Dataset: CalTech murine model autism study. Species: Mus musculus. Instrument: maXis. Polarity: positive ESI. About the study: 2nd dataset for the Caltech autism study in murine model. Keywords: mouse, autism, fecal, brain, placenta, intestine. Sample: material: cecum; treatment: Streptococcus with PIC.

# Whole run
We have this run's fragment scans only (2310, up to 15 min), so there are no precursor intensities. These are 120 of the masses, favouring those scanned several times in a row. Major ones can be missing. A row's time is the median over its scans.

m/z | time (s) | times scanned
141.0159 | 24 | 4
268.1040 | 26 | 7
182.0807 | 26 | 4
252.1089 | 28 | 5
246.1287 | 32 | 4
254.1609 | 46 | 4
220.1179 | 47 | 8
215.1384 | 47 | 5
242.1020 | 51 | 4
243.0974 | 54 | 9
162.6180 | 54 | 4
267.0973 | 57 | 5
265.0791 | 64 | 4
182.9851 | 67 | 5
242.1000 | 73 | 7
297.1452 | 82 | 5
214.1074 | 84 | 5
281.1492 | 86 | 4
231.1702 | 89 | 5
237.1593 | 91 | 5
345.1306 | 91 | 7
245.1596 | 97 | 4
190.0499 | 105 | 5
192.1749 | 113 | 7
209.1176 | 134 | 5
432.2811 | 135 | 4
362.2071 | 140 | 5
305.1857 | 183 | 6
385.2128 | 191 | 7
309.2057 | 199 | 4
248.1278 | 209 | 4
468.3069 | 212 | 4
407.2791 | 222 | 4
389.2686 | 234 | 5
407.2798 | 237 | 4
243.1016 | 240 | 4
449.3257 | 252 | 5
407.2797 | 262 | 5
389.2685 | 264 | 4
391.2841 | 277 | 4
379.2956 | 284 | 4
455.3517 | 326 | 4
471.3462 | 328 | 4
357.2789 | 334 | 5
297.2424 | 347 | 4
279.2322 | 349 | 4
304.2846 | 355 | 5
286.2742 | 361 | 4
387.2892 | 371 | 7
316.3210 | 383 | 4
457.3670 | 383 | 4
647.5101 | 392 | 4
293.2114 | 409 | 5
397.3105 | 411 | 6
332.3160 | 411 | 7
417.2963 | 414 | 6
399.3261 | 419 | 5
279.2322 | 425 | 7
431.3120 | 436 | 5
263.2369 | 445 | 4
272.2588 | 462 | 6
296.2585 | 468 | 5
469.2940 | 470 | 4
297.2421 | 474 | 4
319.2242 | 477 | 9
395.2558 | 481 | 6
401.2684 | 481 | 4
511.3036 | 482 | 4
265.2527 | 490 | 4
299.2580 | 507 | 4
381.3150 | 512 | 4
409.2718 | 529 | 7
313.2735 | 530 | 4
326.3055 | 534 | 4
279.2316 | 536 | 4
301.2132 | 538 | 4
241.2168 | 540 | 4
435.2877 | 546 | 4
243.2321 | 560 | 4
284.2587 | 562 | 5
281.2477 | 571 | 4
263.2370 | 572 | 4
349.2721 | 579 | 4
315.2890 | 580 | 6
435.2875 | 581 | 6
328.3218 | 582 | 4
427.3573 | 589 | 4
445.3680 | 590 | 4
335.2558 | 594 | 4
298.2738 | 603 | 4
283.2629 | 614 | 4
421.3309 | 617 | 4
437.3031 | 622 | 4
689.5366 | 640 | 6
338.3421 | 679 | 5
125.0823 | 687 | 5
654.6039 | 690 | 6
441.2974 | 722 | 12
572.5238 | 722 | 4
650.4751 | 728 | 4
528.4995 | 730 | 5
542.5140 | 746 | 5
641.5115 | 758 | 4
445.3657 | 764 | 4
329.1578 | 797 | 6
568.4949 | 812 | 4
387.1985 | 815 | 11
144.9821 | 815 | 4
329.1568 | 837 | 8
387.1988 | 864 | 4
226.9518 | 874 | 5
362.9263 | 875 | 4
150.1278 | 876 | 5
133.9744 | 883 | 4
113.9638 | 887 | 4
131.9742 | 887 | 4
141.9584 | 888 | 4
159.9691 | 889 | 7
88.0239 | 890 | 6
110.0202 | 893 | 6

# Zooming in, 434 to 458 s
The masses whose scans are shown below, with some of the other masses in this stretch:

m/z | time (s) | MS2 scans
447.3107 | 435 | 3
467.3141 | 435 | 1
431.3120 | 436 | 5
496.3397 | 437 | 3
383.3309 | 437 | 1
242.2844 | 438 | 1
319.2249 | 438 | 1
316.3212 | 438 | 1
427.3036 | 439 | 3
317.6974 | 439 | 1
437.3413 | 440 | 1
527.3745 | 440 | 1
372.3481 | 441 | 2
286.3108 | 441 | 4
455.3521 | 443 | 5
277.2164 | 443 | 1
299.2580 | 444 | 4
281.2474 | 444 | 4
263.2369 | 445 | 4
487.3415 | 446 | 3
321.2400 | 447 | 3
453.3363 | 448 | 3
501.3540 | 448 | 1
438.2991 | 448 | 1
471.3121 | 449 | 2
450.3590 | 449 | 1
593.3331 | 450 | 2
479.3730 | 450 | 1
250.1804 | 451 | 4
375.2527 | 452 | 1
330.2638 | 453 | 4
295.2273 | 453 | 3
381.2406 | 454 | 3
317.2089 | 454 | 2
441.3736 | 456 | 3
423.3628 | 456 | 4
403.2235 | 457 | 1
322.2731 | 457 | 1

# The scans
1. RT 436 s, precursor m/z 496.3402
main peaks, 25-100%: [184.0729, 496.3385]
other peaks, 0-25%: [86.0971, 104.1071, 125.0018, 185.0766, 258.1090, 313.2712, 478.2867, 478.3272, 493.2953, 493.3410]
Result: [M+H]+ of LPC 16:0, C24H50NO7P (rule-based lipid annotation). The spectrum gives chain length, not branching or attachment site.
Peaks:
  496.3385 C24H51NO7P+ precursor
  478.3272 C24H49NO6P+ (loss of H2O)
  258.1090 C8H21NO6P+
  184.0729 C5H15NO4P+
  104.1071 C5H14NO+

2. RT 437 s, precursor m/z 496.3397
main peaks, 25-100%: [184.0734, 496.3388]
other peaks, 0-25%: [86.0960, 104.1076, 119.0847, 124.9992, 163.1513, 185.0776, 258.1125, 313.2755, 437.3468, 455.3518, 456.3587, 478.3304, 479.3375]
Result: LPC 16:0, C24H50NO7P, [M+H]+; lysophosphatidylcholine by its class-specific fragments. The spectrum gives chain length, not branching or attachment site.
Peaks:
  496.3388 C24H51NO7P+ precursor
  478.3304 C24H49NO6P+ (loss of H2O)
  313.2755 C19H37O3+
  184.0734 C5H15NO4P+
  124.9992 C2H6O4P+
  104.1076 C5H14NO+
  86.0960 C5H12N+

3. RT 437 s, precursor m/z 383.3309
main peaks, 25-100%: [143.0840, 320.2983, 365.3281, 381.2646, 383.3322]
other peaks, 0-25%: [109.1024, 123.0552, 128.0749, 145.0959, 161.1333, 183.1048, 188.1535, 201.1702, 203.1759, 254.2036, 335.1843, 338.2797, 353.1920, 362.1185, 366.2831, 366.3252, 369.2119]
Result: Ion formula probably C27H43O+. A better scan would help confirm this. Some main peaks are unassigned, so the spectrum may be mixed.

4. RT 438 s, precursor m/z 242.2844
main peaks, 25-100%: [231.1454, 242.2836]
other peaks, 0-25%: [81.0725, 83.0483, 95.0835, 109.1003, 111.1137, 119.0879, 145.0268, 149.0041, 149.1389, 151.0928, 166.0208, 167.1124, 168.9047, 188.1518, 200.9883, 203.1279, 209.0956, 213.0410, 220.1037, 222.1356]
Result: Ion formula probably C16H36N+. Some main peaks are unassigned, so the spectrum may be mixed.

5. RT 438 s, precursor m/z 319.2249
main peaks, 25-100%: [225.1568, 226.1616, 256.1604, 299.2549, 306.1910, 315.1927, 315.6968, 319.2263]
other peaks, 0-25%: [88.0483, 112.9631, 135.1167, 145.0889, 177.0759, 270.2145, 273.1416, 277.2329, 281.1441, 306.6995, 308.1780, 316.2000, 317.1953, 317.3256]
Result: Ion formula probably C18H32NaO3+. This ion alone may not settle the call. Some main peaks are unassigned, so the spectrum may be mixed.

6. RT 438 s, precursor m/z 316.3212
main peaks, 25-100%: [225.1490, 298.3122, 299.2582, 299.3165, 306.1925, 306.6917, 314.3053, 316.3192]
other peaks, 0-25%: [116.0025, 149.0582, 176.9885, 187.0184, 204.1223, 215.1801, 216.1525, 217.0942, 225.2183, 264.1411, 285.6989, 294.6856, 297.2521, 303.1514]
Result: Ion formula probably C19H42NO2+. Some main peaks are unassigned, so the spectrum may be mixed.

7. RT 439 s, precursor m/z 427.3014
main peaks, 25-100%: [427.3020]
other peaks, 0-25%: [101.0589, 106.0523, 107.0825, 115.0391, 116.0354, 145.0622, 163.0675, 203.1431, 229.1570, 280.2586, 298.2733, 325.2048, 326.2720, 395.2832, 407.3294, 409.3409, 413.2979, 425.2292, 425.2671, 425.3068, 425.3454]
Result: Fragments with one fitting formula: 115.0391 C5H7O3+.

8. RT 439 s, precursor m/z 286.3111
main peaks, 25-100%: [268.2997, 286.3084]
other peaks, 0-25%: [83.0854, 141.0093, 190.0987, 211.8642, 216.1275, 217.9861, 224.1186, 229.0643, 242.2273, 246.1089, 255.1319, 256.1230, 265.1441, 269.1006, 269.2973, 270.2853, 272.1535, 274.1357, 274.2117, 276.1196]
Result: Likely the lipid SPB 18:0;O (C18H39NO, [M+H]+).

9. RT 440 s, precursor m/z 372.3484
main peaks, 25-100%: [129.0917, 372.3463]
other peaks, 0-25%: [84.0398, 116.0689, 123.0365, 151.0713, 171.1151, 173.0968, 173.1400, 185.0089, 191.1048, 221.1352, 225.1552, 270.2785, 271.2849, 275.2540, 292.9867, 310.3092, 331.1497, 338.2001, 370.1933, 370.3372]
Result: Ranked ion formulas (unconfirmed): C22H46NO3+, score 0.45.

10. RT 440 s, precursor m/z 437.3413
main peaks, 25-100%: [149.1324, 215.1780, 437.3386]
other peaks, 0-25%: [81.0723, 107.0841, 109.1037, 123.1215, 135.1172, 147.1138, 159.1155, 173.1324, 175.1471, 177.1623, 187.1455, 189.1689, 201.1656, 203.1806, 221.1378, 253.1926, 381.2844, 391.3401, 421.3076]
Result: Composition C30H45O2+; not identified further. A better scan would help confirm this.

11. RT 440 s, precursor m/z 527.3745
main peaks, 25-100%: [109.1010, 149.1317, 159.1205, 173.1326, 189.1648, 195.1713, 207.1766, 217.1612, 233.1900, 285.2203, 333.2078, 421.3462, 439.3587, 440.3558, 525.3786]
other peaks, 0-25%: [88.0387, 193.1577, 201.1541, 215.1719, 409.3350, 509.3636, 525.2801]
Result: Ion formula probably C33H51O5+.

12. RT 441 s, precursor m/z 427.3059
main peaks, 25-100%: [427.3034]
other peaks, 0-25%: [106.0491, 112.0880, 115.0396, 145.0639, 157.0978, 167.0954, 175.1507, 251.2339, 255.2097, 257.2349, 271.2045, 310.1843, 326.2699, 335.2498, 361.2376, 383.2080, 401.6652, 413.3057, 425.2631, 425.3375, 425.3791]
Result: Fragments with one fitting formula: 115.0396 C5H7O3+, 106.0491 C3H8NO3+.

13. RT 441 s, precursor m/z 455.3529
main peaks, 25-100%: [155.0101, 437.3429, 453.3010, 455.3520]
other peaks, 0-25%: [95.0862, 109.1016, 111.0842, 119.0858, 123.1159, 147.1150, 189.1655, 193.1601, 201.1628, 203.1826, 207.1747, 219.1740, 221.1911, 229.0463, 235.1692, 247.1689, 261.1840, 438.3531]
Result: Ion C30H47O3+, likely [M+H]+ of C30H46O3; structure open. Estimated probability 0.72.
Peaks:
  455.3520 C30H47O3+ precursor
  437.3429 C30H45O2+ (loss of H2O)
  261.1840 C17H25O2+
  247.1689 C16H23O2+
  235.1692 C15H23O2+
  221.1911 C15H25O+
  219.1740 C15H23O+
  207.1747 C14H23O+
  201.1628 C15H21+
  193.1601 C13H21O+
  189.1655 C14H21+
  123.1159 C9H15+
  119.0858 C9H11+
  109.1016 C8H13+
  95.0862 C7H11+
Structure candidates for C30H46O3 [M+H]+, most likely first:
  3-Hydroxy-11-ursen-28,13-olide, CC1CCC23CCC4(C)C5(C)CCC6C(C)(C)C(O)CCC6(C)C5C=CC4(OC2=O)C3C1C: 0.08
  3alpha-hydroxyolean-11-en-28,13beta-olide, CC1(C)CCC23CCC4(C)C5(C)CCC6C(C)(C)C(O)CCC6(C)C5C=CC4(OC2=O)C3C1: 0.03
  other: 0.89

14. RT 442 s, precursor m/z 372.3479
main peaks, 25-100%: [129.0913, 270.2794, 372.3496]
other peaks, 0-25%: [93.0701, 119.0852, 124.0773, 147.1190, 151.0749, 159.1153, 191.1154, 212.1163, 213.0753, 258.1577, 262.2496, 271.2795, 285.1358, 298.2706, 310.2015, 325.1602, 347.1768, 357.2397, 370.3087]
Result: Ion formula probably C22H46NO3+. Estimated probability 0.63.
Peaks:
  372.3496 C22H46NO3+ precursor
  270.2794 C17H36NO+
  129.0913 C7H13O2+
  119.0852 C9H11+
  93.0701 C7H9+

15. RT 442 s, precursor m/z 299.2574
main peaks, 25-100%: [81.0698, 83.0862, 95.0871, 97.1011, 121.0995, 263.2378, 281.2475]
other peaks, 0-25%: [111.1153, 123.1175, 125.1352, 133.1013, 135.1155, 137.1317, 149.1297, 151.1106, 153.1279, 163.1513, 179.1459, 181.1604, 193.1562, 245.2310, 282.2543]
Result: Composition C18H35O3+; not identified further. Estimated probability 1.00.
Peaks:
  281.2475 C18H33O2+ (loss of H2O)
  263.2378 C18H31O+ (loss of 2 H2O)
  153.1279 C10H17O+
  151.1106 C10H15O+
  137.1317 C10H17+
  133.1013 C10H13+
  123.1175 C9H15+
  97.1011 C7H13+
  83.0862 C6H11+
  81.0698 C6H9+

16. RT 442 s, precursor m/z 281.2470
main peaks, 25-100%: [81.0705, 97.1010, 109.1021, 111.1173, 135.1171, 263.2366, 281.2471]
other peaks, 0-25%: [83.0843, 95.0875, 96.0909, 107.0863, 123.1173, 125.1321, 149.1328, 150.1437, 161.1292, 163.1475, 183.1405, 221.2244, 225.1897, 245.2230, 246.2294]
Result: Composition C18H33O2+; not identified further. Estimated probability 1.00.
Peaks:
  281.2471 C18H33O2+ precursor
  263.2366 C18H31O+ (loss of H2O)
  163.1475 C12H19+
  149.1328 C11H17+
  135.1171 C10H15+
  125.1321 C9H17+
  123.1173 C9H15+
  111.1173 C8H15+
  109.1021 C8H13+
  107.0863 C8H11+
  97.1010 C7H13+
  83.0843 C6H11+
  81.0705 C6H9+

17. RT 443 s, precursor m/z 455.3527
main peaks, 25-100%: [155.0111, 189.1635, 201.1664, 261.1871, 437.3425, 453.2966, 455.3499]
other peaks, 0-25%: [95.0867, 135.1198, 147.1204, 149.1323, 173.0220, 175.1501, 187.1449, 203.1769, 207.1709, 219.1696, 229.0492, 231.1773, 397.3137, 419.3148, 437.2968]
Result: Composition C30H47O3+; not identified further. Some main peaks are unassigned, so the spectrum may be mixed.

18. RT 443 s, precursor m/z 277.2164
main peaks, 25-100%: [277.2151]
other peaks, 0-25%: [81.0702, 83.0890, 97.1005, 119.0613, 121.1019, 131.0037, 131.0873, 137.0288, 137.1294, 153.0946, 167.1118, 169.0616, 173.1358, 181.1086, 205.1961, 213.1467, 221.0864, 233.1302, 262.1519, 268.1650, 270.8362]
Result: Ion formula probably C18H29O2+.

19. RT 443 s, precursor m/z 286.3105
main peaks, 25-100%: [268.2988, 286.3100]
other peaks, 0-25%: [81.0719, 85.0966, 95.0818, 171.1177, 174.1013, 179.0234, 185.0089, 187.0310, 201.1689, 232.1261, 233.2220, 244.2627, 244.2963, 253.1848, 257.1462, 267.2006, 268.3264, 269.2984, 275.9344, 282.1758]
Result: Composition C18H40NO+; not identified further.

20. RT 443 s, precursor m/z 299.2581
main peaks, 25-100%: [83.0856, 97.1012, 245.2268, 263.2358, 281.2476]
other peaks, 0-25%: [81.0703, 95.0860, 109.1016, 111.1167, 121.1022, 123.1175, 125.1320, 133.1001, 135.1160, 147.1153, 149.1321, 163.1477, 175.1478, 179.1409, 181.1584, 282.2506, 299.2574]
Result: Composition C18H35O3+; not identified further. Estimated probability 1.00.
Peaks:
  299.2574 C18H35O3+ precursor
  281.2476 C18H33O2+ (loss of H2O)
  263.2358 C18H31O+ (loss of 2 H2O)
  245.2268 C18H29+ (loss of 3 H2O)
  181.1584 C12H21O+
  163.1477 C12H19+
  149.1321 C11H17+
  135.1160 C10H15+
  133.1001 C10H13+
  125.1320 C9H17+
  123.1175 C9H15+
  121.1022 C9H13+
  111.1167 C8H15+
  109.1016 C8H13+
  97.1012 C7H13+
  95.0860 C7H11+
  83.0856 C6H11+
  81.0703 C6H9+

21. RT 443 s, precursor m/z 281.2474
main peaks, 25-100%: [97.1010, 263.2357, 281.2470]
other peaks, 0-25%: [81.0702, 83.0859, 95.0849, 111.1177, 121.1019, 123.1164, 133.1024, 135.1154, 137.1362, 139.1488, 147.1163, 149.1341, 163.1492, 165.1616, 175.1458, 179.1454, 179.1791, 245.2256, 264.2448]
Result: Ion C18H33O2+, likely [M+H]+ of C18H32O2; structure open. Estimated probability 0.84. Likely class: Fatty Acyls.
Peaks:
  281.2470 C18H33O2+ precursor
  263.2357 C18H31O+ (loss of H2O)
  245.2256 C18H29+ (loss of 2 H2O)
  179.1791 C13H23+
  163.1492 C12H19+
  147.1163 C11H15+
  139.1488 C10H19+
  133.1024 C10H13+
  123.1164 C9H15+
  121.1019 C9H13+
  111.1177 C8H15+
  97.1010 C7H13+
  95.0849 C7H11+
  83.0859 C6H11+
  81.0702 C6H9+

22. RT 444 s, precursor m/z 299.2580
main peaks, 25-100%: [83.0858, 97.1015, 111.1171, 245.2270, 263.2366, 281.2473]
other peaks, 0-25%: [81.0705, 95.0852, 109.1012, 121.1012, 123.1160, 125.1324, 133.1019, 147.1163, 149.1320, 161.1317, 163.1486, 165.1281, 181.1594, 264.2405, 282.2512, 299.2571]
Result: Composition C18H35O3+; not identified further. Estimated probability 1.00.
Peaks:
  299.2571 C18H35O3+ precursor
  281.2473 C18H33O2+ (loss of H2O)
  263.2366 C18H31O+ (loss of 2 H2O)
  245.2270 C18H29+ (loss of 3 H2O)
  181.1594 C12H21O+
  163.1486 C12H19+
  161.1317 C12H17+
  149.1320 C11H17+
  147.1163 C11H15+
  133.1019 C10H13+
  125.1324 C9H17+
  123.1160 C9H15+
  121.1012 C9H13+
  111.1171 C8H15+
  109.1012 C8H13+
  97.1015 C7H13+
  95.0852 C7H11+
  83.0858 C6H11+
  81.0705 C6H9+

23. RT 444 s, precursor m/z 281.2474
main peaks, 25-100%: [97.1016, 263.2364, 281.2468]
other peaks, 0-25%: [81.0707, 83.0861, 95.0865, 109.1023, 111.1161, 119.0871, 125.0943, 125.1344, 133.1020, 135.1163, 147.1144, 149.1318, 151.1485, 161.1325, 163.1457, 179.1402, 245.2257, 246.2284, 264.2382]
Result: Ion C18H33O2+, likely [M+H]+ of C18H32O2; structure open. Estimated probability 0.83. Likely class: Fatty Acyls.
Peaks:
  281.2468 C18H33O2+ precursor
  263.2364 C18H31O+ (loss of H2O)
  245.2257 C18H29+ (loss of 2 H2O)
  151.1485 C11H19+
  149.1318 C11H17+
  135.1163 C10H15+
  133.1020 C10H13+
  111.1161 C8H15+
  109.1023 C8H13+
  97.1016 C7H13+
  95.0865 C7H11+
  83.0861 C6H11+
  81.0707 C6H9+

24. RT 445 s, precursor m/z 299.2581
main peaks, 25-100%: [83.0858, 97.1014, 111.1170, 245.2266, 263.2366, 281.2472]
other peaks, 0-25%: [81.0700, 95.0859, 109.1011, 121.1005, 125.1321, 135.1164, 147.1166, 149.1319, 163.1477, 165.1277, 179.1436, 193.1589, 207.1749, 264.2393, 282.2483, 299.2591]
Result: Composition C18H35O3+; not identified further. Estimated probability 1.00.
Peaks:
  299.2591 C18H35O3+ precursor
  281.2472 C18H33O2+ (loss of H2O)
  263.2366 C18H31O+ (loss of 2 H2O)
  245.2266 C18H29+ (loss of 3 H2O)
  163.1477 C12H19+
  149.1319 C11H17+
  147.1166 C11H15+
  135.1164 C10H15+
  125.1321 C9H17+
  121.1005 C9H13+
  111.1170 C8H15+
  109.1011 C8H13+
  97.1014 C7H13+
  95.0859 C7H11+
  83.0858 C6H11+
  81.0700 C6H9+

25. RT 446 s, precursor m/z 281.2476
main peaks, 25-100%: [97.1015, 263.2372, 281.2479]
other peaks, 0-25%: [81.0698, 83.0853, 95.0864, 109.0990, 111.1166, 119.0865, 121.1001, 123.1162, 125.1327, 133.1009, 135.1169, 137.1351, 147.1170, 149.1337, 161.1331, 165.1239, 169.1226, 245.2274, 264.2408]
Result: Composition C18H33O2+; not identified further. Estimated probability 1.00. Likely class: Fatty Acyls.
Peaks:
  281.2479 C18H33O2+ precursor
  263.2372 C18H31O+ (loss of H2O)
  245.2274 C18H29+ (loss of 2 H2O)
  169.1226 C10H17O2+
  149.1337 C11H17+
  147.1170 C11H15+
  135.1169 C10H15+
  133.1009 C10H13+
  125.1327 C9H17+
  123.1162 C9H15+
  121.1001 C9H13+
  119.0865 C9H11+
  111.1166 C8H15+
  97.1015 C7H13+
  95.0864 C7H11+
  83.0853 C6H11+
  81.0698 C6H9+

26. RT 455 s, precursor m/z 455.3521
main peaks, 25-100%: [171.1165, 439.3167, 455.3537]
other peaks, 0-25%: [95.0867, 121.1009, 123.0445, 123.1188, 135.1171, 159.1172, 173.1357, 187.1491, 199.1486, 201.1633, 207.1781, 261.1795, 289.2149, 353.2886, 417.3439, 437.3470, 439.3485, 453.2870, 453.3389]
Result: Composition C30H47O3+; not identified further.

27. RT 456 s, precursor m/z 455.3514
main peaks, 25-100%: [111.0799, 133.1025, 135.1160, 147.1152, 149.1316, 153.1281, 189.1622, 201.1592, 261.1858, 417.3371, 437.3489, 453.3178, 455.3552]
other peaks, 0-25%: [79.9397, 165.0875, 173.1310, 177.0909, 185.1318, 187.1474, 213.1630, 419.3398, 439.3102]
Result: Composition C30H47O3+; not identified further.

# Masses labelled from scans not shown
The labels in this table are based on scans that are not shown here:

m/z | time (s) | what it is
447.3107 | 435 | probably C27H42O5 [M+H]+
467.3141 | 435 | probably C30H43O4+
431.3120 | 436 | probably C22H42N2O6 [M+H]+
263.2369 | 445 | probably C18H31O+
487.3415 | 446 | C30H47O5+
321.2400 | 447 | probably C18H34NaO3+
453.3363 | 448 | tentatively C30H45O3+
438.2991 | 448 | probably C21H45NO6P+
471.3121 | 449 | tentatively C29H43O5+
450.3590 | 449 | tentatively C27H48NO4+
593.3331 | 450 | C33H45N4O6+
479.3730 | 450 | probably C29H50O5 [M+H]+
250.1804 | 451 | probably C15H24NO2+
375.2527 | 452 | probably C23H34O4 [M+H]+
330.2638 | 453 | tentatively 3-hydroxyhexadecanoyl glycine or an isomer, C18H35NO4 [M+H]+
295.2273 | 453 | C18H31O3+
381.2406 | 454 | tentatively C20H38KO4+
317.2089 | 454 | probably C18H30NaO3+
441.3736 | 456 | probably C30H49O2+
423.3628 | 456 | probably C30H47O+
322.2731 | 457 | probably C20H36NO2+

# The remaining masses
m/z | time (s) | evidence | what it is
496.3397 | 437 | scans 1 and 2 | LPC 16:0, C24H50NO7P [M+H]+
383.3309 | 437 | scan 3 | tentatively C27H43O+ (the spectrum may be mixed)
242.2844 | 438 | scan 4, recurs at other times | tentatively C16H36N+ (the spectrum may be mixed) (perhaps background, or a peak's tail)
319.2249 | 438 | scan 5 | tentatively C18H32NaO3+ (the spectrum may be mixed)
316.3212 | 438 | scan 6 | tentatively C19H42NO2+ (the spectrum may be mixed)
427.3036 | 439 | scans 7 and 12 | unassigned
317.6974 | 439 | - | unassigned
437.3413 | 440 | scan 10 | probably C30H45O2+
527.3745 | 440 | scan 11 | tentatively C33H51O5+
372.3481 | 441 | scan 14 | tentatively C22H46NO3+
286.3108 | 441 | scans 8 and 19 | likely SPB 18:0;O, C18H39NO [M+H]+
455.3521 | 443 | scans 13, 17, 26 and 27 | probably C30H46O3 [M+H]+
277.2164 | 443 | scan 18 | tentatively C18H29O2+
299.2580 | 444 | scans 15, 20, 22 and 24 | C18H35O3+
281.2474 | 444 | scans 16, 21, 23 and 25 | probably C18H32O2 [M+H]+
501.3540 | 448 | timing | probably [M+Na]+ of the molecule that gives 479.3730 (C29H50O5)
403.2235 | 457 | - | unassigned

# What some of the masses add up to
- At 450 s, 2 masses probably come from one molecule, C29H50O5: 479.3730 [M+H]+ and 501.3540 [M+Na]+.